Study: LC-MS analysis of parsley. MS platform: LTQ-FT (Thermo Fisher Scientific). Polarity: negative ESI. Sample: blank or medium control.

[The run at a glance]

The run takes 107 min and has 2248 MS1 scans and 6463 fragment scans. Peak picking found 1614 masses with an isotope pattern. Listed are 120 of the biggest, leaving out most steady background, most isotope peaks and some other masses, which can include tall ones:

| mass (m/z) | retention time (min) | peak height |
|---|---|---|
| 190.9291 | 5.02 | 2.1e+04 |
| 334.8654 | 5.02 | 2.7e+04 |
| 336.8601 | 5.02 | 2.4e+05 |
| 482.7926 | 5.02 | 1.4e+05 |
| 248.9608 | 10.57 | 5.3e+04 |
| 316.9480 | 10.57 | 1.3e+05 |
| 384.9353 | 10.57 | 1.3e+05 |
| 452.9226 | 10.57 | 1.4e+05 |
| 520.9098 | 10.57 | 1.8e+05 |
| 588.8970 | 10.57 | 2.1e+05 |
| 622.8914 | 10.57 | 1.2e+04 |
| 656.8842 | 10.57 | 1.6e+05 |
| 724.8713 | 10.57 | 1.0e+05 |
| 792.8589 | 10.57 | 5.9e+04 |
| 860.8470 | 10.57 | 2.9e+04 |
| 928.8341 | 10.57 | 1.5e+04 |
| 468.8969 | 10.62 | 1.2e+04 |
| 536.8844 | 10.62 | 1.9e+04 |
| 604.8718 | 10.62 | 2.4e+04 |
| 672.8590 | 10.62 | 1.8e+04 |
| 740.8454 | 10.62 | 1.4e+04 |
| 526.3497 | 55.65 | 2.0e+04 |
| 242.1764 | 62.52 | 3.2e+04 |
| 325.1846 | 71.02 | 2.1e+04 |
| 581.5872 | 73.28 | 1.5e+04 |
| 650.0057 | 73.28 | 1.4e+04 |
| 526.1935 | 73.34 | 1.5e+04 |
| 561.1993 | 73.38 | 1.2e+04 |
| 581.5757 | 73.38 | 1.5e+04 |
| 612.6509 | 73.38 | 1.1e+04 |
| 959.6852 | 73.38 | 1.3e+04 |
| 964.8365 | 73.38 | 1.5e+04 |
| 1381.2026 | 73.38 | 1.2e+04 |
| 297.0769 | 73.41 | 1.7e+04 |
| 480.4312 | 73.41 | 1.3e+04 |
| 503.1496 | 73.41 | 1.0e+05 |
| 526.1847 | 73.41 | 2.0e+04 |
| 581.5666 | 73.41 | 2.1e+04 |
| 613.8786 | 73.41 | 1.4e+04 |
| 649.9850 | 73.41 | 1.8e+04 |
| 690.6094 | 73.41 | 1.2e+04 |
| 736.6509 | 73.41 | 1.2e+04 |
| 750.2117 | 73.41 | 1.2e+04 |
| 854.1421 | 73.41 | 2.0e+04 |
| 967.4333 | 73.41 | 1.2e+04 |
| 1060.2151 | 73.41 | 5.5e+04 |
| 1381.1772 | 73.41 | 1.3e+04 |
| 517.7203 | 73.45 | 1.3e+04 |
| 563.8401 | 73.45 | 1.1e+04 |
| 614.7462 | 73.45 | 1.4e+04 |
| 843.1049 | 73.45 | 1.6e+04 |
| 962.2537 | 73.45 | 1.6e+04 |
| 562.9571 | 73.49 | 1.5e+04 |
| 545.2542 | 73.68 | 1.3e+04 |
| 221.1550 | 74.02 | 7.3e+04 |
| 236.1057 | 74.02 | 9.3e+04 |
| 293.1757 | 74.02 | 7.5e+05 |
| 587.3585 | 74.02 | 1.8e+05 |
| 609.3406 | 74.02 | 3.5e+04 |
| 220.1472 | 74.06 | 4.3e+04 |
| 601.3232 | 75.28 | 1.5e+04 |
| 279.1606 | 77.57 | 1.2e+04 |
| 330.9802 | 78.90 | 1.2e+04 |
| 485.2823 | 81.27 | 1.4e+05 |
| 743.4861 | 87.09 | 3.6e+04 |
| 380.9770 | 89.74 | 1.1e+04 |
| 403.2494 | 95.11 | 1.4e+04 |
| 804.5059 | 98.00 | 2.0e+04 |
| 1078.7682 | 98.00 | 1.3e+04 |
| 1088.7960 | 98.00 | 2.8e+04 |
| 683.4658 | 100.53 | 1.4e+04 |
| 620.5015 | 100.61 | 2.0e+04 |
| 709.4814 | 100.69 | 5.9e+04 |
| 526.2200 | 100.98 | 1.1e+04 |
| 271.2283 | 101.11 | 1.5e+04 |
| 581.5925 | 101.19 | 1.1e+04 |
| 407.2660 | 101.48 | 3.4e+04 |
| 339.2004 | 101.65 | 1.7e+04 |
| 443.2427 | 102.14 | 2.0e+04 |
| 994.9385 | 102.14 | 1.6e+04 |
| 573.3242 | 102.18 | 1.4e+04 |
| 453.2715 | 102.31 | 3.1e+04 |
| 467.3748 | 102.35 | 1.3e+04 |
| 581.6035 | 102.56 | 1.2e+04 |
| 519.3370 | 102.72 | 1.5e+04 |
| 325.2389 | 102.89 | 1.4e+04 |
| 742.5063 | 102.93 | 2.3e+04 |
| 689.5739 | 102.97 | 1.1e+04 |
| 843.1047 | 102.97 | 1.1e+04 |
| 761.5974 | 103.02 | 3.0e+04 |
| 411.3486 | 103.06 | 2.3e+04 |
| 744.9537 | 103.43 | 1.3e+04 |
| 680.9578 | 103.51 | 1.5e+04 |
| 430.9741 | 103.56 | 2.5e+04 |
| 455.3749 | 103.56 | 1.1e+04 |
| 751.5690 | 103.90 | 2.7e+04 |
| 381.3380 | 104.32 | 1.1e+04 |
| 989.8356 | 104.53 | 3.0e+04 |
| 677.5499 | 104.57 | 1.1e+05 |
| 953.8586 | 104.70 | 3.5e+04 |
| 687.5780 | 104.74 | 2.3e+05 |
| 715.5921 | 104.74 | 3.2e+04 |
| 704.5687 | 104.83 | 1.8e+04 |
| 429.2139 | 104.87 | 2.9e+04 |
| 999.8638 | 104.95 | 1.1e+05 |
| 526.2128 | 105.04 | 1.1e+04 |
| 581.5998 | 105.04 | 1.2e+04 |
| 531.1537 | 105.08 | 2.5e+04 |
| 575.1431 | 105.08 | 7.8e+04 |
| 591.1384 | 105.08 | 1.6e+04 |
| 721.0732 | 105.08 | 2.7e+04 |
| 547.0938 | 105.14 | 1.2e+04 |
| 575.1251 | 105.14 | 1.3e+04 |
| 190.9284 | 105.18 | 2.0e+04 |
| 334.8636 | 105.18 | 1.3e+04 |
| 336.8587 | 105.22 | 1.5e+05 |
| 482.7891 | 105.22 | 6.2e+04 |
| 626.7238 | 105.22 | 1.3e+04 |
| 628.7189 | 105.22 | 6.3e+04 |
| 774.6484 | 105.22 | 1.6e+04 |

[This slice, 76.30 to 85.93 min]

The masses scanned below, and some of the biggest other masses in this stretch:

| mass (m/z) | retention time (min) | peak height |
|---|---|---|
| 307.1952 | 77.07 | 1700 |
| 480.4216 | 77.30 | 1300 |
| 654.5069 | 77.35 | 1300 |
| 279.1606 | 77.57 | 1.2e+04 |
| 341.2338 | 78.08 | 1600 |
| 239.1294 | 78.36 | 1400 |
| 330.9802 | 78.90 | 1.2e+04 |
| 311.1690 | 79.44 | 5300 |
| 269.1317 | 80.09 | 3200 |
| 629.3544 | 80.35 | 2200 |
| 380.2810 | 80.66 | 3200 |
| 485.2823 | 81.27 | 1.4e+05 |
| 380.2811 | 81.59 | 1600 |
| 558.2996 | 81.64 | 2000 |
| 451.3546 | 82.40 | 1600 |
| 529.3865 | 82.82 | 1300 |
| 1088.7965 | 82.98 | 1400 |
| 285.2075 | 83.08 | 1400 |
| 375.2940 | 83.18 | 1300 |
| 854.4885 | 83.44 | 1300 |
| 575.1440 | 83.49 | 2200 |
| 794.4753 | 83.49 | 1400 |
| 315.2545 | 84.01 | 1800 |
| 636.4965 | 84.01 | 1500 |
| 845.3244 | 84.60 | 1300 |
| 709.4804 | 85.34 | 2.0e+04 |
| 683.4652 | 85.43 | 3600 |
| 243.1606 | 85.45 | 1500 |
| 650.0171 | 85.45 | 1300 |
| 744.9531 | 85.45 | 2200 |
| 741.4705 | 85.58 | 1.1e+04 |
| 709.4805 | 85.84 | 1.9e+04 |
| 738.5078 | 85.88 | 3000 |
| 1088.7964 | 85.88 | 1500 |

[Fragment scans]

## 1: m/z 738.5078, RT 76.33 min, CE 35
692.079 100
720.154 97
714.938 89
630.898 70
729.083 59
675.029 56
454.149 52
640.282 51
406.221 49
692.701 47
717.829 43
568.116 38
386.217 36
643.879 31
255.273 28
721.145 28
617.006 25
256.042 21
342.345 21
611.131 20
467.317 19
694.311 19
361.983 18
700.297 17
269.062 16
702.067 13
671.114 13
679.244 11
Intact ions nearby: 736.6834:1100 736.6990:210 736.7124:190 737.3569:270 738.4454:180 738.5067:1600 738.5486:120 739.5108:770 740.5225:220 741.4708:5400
Tentative composition C41H73NO8P-. Much of the strong signal is not assigned to this ion.

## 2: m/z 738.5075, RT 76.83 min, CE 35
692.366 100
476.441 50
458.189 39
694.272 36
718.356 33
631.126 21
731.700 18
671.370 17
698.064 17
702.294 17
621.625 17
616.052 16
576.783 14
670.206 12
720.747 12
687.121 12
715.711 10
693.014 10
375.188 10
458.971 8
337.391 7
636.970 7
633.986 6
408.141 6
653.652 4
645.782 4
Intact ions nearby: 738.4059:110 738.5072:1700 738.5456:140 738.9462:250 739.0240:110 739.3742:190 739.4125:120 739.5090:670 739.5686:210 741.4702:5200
Tentative composition C41H73NO8P-. Much of the strong signal is not assigned to this ion.

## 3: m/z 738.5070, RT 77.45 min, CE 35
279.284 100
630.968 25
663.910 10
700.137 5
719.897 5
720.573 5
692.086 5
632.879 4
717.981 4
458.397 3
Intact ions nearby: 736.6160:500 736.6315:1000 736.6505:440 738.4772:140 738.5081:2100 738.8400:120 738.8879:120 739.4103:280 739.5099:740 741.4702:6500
Tentative composition C41H73NO8P-. Much of the strong signal is not assigned to this ion.

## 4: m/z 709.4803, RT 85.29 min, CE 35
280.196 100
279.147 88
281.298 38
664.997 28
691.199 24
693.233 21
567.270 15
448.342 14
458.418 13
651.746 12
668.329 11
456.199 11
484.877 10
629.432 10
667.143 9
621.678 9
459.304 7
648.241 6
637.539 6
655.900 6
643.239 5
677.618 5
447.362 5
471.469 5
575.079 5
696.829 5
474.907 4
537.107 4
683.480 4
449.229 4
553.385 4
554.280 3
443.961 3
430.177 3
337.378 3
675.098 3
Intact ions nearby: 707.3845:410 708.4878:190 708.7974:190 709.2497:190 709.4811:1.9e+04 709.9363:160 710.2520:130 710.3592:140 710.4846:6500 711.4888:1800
Composition C40H70O8P-; not identified further. This scan alone may not settle the call.

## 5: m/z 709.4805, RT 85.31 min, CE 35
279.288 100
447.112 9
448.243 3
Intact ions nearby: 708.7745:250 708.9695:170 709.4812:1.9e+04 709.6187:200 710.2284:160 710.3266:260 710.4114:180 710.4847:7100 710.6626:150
Composition C40H70O8P-; not identified further. This scan alone may not settle the call. Much of the strong signal is not assigned to this ion.

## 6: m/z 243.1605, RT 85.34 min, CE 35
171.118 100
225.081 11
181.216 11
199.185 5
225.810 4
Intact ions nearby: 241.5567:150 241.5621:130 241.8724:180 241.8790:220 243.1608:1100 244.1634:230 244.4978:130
Candidate ion formulas, none certain: C13H23O4-, score 0.43. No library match.

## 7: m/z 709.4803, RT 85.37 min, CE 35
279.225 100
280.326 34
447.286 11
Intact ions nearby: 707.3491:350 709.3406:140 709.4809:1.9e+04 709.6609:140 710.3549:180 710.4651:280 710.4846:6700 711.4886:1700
Ion C40H70O8P-, likely [M-H]- of C40H71O8P; structure open. This scan alone may not settle the call.
Chance of each structure for C40H71O8P [M-H]-: CCCCC=CCC=CCCCCCCCC(=O)OCC(COP(=O)(O)OCC)OC(=O)CCCCCCCC=CCC=CCCCCC 0.19; CCCCCC=CCC=CCCCCCCCC(=O)OCC(COP(=O)(O)OC)OC(=O)CCCCCCCC=CCC=CCCCCC 0.09; not listed 0.72

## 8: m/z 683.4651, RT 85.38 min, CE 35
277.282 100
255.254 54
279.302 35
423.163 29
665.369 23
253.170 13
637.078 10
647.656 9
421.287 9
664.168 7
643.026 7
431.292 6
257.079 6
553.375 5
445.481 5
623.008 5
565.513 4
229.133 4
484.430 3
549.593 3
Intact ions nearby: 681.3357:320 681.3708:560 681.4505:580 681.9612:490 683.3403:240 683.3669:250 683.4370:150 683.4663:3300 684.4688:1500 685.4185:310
Tentative composition C38H68O8P-. This ion alone may not settle the call. Much of the strong signal is not assigned to this ion.

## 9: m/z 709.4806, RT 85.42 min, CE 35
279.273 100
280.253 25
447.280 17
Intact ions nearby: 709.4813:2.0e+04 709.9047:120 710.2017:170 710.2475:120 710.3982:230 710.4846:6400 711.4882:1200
Tentative composition C40H70O8P-. This scan alone may not settle the call. Much of the strong signal is not assigned to this ion.

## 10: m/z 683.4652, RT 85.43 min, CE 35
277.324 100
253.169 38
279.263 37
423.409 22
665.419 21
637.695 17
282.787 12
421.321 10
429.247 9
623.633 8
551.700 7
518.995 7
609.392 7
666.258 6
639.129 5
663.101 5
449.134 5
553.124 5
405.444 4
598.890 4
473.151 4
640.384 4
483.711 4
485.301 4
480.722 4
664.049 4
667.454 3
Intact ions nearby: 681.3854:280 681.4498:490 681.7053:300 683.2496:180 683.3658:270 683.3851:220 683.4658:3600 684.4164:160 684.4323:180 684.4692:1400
Tentative composition C38H68O8P-. This ion alone may not settle the call. Much of the strong signal is not assigned to this ion.

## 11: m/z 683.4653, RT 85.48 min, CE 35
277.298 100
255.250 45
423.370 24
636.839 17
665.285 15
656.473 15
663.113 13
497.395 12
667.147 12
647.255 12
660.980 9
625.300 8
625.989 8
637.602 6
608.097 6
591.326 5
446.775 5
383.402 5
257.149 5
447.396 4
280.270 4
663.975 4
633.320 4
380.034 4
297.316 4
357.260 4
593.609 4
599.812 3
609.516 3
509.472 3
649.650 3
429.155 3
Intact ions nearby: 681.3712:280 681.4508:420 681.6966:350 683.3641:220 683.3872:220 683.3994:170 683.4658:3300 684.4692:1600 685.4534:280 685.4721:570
Tentative composition C38H68O8P-. This ion alone may not settle the call. Much of the strong signal is not assigned to this ion.

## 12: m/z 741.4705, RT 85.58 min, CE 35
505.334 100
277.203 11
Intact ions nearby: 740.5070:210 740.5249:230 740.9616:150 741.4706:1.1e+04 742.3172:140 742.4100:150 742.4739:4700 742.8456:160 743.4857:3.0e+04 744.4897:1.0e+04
No confident formula. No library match.

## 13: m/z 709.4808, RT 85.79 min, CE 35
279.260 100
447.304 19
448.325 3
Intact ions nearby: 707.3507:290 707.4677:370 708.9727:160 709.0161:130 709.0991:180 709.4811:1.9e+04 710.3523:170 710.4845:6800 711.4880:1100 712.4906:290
Tentative composition C40H70O8P-. This scan alone may not settle the call. Much of the strong signal is not assigned to this ion.

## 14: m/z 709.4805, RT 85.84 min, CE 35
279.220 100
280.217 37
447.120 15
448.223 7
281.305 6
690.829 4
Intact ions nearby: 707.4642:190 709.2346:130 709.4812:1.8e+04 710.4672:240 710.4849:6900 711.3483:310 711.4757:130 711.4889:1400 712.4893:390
Tentative composition C40H70O8P-. This scan alone may not settle the call.

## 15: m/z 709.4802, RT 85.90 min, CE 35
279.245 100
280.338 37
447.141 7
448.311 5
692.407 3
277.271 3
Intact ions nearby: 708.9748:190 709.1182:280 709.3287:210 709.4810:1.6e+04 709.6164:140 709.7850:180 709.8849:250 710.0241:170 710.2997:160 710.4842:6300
[M-H]- of C40H71O8P; a weak lead is CCCCCC=CCC=CCCCCCCCC(=O)OCC(COP(=O)(O)OC)OC(=O)CCCCCCCC=CCC=CCCCCC or something close to it. This scan alone may not settle the call.

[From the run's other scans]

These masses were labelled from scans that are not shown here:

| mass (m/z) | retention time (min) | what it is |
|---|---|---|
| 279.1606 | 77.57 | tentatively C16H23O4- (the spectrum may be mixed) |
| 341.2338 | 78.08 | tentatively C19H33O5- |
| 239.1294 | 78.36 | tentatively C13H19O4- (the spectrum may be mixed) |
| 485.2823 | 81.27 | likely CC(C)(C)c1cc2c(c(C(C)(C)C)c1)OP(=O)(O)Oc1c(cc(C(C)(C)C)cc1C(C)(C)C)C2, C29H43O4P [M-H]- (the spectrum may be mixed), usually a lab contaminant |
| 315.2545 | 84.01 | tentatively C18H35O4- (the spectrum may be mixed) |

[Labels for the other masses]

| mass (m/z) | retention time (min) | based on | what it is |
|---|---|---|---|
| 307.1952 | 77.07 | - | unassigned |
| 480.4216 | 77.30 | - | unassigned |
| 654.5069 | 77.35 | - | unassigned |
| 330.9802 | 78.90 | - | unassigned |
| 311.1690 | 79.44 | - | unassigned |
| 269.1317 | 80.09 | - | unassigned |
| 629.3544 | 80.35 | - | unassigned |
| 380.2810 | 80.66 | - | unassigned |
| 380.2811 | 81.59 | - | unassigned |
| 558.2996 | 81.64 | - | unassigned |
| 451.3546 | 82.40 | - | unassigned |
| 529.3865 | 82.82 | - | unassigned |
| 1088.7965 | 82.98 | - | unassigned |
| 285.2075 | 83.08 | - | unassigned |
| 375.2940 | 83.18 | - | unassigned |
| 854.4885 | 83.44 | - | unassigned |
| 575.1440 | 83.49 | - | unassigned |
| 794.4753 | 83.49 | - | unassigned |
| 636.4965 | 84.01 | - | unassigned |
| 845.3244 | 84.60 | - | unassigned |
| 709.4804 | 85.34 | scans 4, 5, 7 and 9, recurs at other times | probably C40H71O8P [M-H]- (perhaps background, or a peak's tail) |
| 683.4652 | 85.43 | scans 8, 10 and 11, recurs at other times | tentatively C38H68O8P- (the spectrum may be mixed) (perhaps background, or a peak's tail) |
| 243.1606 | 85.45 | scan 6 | unassigned |
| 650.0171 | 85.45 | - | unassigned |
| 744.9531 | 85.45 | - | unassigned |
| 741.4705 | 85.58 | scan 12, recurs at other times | unassigned (perhaps background, or a peak's tail) |
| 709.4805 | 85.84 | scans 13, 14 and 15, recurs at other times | tentatively CCCCCC=CCC=CCCCCCCCC(=O)OCC(COP(=O)(O)OC)OC(=O)CCCCCCCC=CCC=CCCCCC or an isomer, C40H71O8P [M-H]- (perhaps background, or a peak's tail) |
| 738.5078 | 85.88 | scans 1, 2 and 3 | tentatively C41H73NO8P- (the spectrum may be mixed) |
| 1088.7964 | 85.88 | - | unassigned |